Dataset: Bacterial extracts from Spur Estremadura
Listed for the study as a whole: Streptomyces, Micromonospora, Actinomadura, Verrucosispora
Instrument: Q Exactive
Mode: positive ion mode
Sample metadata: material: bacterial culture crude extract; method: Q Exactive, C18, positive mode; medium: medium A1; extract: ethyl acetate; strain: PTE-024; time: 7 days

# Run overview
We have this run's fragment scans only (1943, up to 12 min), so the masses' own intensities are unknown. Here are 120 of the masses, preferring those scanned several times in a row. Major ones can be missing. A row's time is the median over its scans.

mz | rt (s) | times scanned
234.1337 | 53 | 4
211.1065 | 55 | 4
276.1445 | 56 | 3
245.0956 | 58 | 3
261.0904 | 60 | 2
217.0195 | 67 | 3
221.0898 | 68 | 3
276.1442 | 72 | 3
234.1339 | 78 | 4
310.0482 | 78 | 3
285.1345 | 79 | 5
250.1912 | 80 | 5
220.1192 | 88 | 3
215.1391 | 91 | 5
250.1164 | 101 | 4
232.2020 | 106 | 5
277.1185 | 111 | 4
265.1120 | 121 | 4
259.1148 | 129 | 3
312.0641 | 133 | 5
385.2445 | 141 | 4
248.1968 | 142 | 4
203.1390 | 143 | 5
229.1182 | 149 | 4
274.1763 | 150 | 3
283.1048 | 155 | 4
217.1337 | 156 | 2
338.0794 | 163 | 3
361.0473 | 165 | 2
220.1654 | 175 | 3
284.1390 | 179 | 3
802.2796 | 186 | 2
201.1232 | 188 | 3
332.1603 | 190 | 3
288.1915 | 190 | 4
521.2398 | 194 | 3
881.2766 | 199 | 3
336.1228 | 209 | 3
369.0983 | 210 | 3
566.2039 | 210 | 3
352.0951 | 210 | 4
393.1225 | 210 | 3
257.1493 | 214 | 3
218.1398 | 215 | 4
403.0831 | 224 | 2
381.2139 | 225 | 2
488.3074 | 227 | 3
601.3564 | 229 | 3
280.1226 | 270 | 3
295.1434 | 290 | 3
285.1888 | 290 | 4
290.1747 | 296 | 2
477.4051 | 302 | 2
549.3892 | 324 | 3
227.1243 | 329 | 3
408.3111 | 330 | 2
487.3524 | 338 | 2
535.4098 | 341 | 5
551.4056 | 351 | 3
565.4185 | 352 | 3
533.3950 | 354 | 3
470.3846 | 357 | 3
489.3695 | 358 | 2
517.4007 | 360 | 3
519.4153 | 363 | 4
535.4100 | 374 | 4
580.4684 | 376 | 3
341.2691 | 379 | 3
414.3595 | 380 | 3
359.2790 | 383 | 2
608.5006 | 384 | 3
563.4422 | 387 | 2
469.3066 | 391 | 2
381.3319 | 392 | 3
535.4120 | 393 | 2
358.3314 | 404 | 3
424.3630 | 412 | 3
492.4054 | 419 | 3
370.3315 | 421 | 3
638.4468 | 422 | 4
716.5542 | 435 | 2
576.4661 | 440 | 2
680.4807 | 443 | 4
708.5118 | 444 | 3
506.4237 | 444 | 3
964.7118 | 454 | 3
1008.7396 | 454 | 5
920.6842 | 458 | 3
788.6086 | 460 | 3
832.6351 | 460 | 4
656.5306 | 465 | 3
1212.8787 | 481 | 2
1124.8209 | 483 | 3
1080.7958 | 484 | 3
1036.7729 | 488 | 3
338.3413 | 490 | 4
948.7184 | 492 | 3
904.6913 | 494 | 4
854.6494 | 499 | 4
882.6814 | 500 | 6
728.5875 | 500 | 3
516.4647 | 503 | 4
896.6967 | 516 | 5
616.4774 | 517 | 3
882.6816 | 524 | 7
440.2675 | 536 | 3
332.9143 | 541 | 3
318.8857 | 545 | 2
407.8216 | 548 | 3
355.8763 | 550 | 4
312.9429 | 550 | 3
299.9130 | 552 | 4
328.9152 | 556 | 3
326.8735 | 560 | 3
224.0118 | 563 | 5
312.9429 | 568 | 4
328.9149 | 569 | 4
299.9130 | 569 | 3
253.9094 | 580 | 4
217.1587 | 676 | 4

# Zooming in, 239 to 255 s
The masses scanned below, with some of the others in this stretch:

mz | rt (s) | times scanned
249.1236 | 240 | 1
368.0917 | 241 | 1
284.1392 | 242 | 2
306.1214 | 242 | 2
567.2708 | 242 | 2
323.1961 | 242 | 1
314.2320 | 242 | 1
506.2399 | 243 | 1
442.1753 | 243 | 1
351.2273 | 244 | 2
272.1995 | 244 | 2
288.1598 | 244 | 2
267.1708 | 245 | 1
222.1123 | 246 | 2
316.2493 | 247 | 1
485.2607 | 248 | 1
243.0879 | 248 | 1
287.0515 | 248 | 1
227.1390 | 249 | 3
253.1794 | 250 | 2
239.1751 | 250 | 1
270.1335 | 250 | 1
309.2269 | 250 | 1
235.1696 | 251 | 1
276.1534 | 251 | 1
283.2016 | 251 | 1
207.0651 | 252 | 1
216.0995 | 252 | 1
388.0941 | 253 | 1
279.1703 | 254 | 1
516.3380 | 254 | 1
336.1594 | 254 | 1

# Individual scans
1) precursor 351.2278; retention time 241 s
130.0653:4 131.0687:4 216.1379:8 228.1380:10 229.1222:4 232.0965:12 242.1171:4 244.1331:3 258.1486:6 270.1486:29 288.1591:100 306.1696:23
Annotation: Ion formula probably C19H31N2O4+. (p = 0.58).
Assigned peaks: 130.0653 = C9H8N+ | 216.1379 = C14H18NO+ | 258.1486 = C16H20NO2+ | 270.1486 = C17H20NO2+ | 288.1591 = C17H22NO3+ | 306.1696 = C17H24NO4+ (C2H7N lost)

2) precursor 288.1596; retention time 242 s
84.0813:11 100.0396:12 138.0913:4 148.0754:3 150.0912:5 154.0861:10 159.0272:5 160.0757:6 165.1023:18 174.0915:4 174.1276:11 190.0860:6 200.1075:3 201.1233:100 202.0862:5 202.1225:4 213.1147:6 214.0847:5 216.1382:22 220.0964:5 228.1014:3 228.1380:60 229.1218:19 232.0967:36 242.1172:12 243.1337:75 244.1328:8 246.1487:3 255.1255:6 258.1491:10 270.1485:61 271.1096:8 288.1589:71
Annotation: Neutral losses: H2O to 270.1485, C2H6O to 242.1172, C4H8 to 232.0967, C2H4O2 to 228.1380. Low-mass fragments fit 174.1276 C12H16N+, 100.0396 C4H6NO2+, 84.0813 C5H10N+.

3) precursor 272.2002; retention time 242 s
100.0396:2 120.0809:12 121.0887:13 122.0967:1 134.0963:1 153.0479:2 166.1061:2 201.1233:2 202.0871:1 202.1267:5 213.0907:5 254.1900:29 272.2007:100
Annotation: The ion is C18H26NO+. (p = 0.96).
Assigned peaks: 120.0809 = C8H10N+ | 121.0887 = C8H11N+• | 122.0967 = C8H12N+ | 254.1900 = C18H24N+ (H2O lost) | 272.2007 = C18H26NO+ (precursor)

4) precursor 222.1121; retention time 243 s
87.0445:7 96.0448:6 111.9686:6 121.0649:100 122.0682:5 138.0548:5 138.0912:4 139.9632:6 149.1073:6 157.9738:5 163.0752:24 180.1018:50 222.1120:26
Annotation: Likely formula C12H15NO3 ([M+H]+, ion C12H16NO3+). (p = 0.95).
Structure candidates for C12H15NO3 [M+H]+, most likely first: N,O-Diacetyltyramine, CC(=O)NCCc1ccc(OC(C)=O)cc1 (43%) | not listed (57%)
Assigned peaks: 87.0445 = C4H7O2+ | 96.0448 = C5H6NO+ | 121.0649 = C8H9O+ | 138.0548 = C7H8NO2+ (C5H8O lost) | 163.0752 = C10H11O2+ (C2H5NO lost) | 180.1018 = C10H14NO2+ (C2H2O lost) | 222.1120 = C12H16NO3+ (precursor)

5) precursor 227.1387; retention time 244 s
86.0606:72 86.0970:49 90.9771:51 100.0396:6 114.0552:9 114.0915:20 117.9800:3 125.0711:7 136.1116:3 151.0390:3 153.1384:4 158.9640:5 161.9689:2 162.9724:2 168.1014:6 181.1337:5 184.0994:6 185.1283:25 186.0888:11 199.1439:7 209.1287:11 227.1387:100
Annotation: Tentatively cyclo(L-Leu-L-4-Hyp), CC(C)CC1NC(=O)C2CC(O)CN2C1=O or a related isomer (C11H18N2O3, [M+H]+). (p = 0.54). Class: Carboxylic acids and derivatives.
Structure candidates for C11H18N2O3 [M+H]+, most likely first: cyclo(L-Leu-L-4-Hyp), CC(C)CC1NC(=O)C2CC(O)CN2C1=O (9%) | CCC(C)C1NC(=O)C2CC(O)CN2C1=O (3%) | not listed (88%)
Assigned peaks: 86.0606 = C4H8NO+ | 86.0970 = C5H12N+ | 100.0396 = C4H6NO2+ | 114.0552 = C5H8NO2+ | 114.0915 = C6H12NO+ | 125.0711 = C6H9N2O+ | 136.1116 = C9H14N+ (C2H5NO3 lost) | 153.1384 = C9H17N2+ (C2H2O3 lost) | 168.1014 = C9H14NO2+ (C2H5NO lost) | 181.1337 = C10H17N2O+ (CH2O2 lost) | 185.1283 = C9H17N2O2+ (C2H2O lost) | 199.1439 = C10H19N2O2+ (CO lost) | 209.1287 = C11H17N2O2+ (H2O lost) | 227.1387 = C11H19N2O3+ (precursor)

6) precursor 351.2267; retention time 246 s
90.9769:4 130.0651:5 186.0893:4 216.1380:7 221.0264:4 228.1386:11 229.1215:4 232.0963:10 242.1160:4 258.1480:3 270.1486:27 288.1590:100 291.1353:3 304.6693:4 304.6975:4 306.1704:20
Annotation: Ion formula probably C19H31N2O4+. (p = 0.58).
Assigned peaks: 130.0651 = C9H8N+ | 216.1380 = C14H18NO+ | 270.1486 = C17H20NO2+ | 288.1590 = C17H22NO3+ | 306.1704 = C17H24NO4+ (C2H7N lost)

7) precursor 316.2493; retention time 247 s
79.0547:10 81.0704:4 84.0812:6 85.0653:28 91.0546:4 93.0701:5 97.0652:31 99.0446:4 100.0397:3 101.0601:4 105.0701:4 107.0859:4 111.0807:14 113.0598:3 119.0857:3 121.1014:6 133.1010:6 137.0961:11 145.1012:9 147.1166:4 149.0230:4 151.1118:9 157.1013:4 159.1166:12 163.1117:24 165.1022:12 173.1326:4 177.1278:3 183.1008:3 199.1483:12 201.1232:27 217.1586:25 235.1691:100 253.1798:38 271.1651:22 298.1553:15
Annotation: Low-mass fragments fit 111.0807 C7H11O+, 97.0652 C6H9O+, 85.0653 C5H9O+, 84.0812 C5H10N+, 79.0547 C6H7+. Formula candidates: C17H34NO4+ 0.34.

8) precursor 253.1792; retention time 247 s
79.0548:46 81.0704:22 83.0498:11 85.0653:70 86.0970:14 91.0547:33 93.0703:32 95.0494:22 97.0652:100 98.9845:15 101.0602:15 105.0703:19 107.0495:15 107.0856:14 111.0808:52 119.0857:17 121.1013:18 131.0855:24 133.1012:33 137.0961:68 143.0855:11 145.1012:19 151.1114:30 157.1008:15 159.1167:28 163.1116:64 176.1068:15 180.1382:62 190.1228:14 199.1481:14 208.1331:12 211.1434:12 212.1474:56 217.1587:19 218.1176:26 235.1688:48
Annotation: The ion is best explained as C15H25O3+.
Assigned peaks: 79.0548 = C6H7+ | 81.0704 = C6H9+ | 83.0498 = C5H7O+ | 85.0653 = C5H9O+ | 91.0547 = C7H7+ | 93.0703 = C7H9+ | 95.0494 = C6H7O+ | 97.0652 = C6H9O+ | 101.0602 = C5H9O2+ | 105.0703 = C8H9+ | 107.0495 = C7H7O+ | 107.0856 = C8H11+ | 111.0808 = C7H11O+ | 119.0857 = C9H11+ | 121.1013 = C9H13+ | 131.0855 = C10H11+ | 133.1012 = C10H13+ | 137.0961 = C9H13O+ | 151.1114 = C10H15O+ | 157.1008 = C12H13+ | 159.1167 = C12H15+ | 163.1116 = C11H15O+ (C4H10O2 lost) | 199.1481 = C15H19+ (3 H2O lost) | 217.1587 = C15H21O+ (2 H2O lost) | 235.1688 = C15H23O2+ (H2O lost)

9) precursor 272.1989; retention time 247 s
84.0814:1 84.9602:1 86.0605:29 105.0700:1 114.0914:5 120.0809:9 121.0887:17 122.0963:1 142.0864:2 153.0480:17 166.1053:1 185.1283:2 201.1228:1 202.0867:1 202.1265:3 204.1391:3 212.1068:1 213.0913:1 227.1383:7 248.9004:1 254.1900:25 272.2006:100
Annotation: Ion formula probably C18H26NO+. This scan alone may not settle the call. (p = 0.78).
Assigned peaks: 86.0605 = C4H8NO+ | 114.0914 = C6H12NO+ | 120.0809 = C8H10N+ | 121.0887 = C8H11N+• | 122.0963 = C8H12N+ | 204.1391 = C13H18NO+ (C5H8 lost) | 254.1900 = C18H24N+ (H2O lost) | 272.2006 = C18H26NO+ (precursor)

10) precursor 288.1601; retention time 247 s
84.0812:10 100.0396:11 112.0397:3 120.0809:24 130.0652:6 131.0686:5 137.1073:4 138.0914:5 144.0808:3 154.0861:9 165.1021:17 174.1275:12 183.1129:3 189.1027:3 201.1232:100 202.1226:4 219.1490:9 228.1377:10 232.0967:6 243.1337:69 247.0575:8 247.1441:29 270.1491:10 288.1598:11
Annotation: Neutral losses: H2O to 270.1491. Low-mass fragments fit 174.1275 C12H16N+, 130.0652 C9H8N+, 120.0809 C8H10N+, 100.0396 C4H6NO2+, 84.0812 C5H10N+. Commonly read as 120.0809 (phenylalanine immonium), though other structures fit.

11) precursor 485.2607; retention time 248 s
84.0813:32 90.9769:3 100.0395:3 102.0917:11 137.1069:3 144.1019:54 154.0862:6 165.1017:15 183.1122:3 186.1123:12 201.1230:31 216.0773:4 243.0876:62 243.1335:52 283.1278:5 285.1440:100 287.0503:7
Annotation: The ion at 243.1335 would be the monomer if this is a proton-bound dimer. Low-mass fragments fit 102.0917 C5H12NO+, 84.0813 C5H10N+. Commonly read as 84.0813 (lysine or pipecolate immonium), though other structures fit. Formula candidates: C22H37N4O8+ 0.10.

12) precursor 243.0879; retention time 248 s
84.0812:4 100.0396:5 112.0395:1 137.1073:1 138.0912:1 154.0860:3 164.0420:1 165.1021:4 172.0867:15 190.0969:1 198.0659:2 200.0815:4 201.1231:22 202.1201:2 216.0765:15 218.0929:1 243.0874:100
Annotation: The ion is C12H11N4O2+. (p = 0.96).
Assigned peaks: 100.0396 = C4H6NO2+ | 112.0395 = C5H6NO2+ | 172.0867 = C10H10N3+ (C2HNO2 lost) | 198.0659 = C11H8N3O+ (CH3NO lost) | 200.0815 = C11H10N3O+ (HNCO lost) | 216.0765 = C11H10N3O2+ (HCN lost) | 243.0874 = C12H11N4O2+ (precursor)

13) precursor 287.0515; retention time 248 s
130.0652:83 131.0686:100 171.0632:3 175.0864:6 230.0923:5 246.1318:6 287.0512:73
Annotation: Level 4: C8H10ClF3N4O2 | [M+H]+.

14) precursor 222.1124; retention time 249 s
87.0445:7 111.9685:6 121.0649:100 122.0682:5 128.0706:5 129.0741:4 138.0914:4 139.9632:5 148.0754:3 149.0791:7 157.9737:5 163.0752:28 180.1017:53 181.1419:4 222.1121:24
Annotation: Likely formula C12H15NO3 ([M+H]+, ion C12H16NO3+). (p = 0.95).
Structure candidates for C12H15NO3 [M+H]+, most likely first: N,O-Diacetyltyramine, CC(=O)NCCc1ccc(OC(C)=O)cc1 (43%) | not listed (57%)
Assigned peaks: 87.0445 = C4H7O2+ | 121.0649 = C8H9O+ | 128.0706 = C6H10NO2+ (C6H6O lost) | 163.0752 = C10H11O2+ (C2H5NO lost) | 180.1017 = C10H14NO2+ (C2H2O lost) | 222.1121 = C12H16NO3+ (precursor)

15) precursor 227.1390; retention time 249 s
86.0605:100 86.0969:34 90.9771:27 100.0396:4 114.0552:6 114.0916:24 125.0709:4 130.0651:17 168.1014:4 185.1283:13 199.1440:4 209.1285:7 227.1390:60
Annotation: Formula C11H18N2O3, ion [M+H]+. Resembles cyclo(L-Leu-L-4-Hyp) (CC(C)CC1NC(=O)C2CC(O)CN2C1=O) but not peak for peak; possibly an isomer.
Assigned peaks: 86.0605 = C4H8NO+ | 86.0969 = C5H12N+ | 114.0552 = C5H8NO2+ | 114.0916 = C6H12NO+ | 199.1440 = C10H19N2O2+ (CO lost) | 227.1390 = C11H19N2O3+ (precursor)

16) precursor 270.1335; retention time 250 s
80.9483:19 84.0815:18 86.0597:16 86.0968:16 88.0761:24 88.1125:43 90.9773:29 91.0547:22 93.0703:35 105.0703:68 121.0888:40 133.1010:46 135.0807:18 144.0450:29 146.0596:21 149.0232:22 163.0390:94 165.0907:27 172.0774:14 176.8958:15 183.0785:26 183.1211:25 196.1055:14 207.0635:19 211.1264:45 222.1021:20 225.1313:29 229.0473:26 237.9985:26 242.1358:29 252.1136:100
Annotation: The ion is C13H20NO5+. This scan alone may not settle the call.

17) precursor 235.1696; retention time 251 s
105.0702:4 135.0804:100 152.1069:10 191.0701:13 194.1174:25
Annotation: The ion is C15H23O2+. (p = 0.97).
Assigned peaks: 105.0702 = C8H9+ | 135.0804 = C9H11O+

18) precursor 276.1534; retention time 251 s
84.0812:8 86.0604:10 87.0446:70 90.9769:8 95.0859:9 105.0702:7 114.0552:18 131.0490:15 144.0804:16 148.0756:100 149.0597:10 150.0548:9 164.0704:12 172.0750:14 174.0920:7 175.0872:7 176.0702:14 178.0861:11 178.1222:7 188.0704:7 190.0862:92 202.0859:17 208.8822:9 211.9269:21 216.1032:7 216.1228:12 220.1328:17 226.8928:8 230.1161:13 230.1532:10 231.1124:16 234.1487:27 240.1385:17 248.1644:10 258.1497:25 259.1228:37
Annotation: Low-mass fragments fit 144.0804 C10H10N+, 105.0702 C8H9+, 95.0859 C7H11+, 84.0812 C5H10N+.

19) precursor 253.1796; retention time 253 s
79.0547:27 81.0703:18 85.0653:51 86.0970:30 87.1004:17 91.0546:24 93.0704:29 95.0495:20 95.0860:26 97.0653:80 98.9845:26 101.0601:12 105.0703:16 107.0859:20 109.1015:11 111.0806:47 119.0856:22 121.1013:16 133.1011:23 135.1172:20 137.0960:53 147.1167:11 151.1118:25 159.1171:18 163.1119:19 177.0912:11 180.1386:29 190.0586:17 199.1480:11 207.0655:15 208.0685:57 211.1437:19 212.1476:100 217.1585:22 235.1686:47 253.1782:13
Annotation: Neutral losses: H2O to 235.1686, 2 H2O to 217.1585, 3 H2O to 199.1480. Low-mass fragments fit 163.1119 C11H15O+, 147.1167 C11H15+, 135.1172 C10H15+, 133.1011 C10H13+, 121.1013 C9H13+, 119.0856 C9H11+, 111.0806 C7H11O+, 109.1015 C8H13+, 107.0859 C8H11+, 105.0703 C8H9+, 101.0601 C5H9O2+, 97.0653 C6H9O+, 95.0860 C7H11+, 95.0495 C6H7O+, 93.0704 C7H9+, 91.0546 C7H7+, 86.0970 C5H12N+, 85.0653 C5H9O+, 81.0703 C6H9+, 79.0547 C6H7+. Commonly read as 91.0546 (benzyl or tropylium), 86.0970 (leucine or isoleucine immonium), though other structures fit.

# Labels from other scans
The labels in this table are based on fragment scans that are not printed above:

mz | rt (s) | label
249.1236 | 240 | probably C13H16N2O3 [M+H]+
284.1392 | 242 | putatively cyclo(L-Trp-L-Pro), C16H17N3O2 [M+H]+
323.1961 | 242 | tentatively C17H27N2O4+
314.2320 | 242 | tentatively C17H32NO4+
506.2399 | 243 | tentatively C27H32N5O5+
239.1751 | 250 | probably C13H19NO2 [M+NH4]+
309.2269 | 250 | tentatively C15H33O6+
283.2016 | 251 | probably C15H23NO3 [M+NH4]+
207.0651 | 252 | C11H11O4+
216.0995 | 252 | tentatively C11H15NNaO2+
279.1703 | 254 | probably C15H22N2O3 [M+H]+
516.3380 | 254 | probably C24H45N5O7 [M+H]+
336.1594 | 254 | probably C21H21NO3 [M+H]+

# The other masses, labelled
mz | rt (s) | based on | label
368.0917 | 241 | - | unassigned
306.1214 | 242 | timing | probably [M+Na]+ of the molecule that gives 284.1392 (putatively cyclo(L-Trp-L-Pro))
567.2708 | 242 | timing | probably [2M+H]+ of the molecule that gives 284.1392 (putatively cyclo(L-Trp-L-Pro))
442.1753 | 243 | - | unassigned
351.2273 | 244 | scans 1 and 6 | tentatively C19H31N2O4+
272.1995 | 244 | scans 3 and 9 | C18H26NO+
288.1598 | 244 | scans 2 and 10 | unassigned
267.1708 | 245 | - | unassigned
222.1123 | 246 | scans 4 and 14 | probably C12H15NO3 [M+H]+
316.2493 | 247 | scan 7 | unassigned
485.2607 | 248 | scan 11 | unassigned
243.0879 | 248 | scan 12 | C12H11N4O2+
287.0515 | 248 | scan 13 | probably C8H10ClF3N4O2 [M+H]+
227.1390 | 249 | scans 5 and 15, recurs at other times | tentatively cyclo(L-Leu-L-4-Hyp) or an isomer, C11H18N2O3 [M+H]+ (perhaps background, or a peak's tail)
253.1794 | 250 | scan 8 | C15H25O3+
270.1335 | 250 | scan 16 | probably C13H20NO5+
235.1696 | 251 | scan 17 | C15H23O2+
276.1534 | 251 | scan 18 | unassigned
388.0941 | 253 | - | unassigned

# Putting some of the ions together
- At 242 s, 3 masses probably come from one molecule, putatively cyclo(L-Trp-L-Pro) (C16H17N3O2): 284.1392 [M+H]+, 306.1214 [M+Na]+ and 567.2708 [2M+H]+.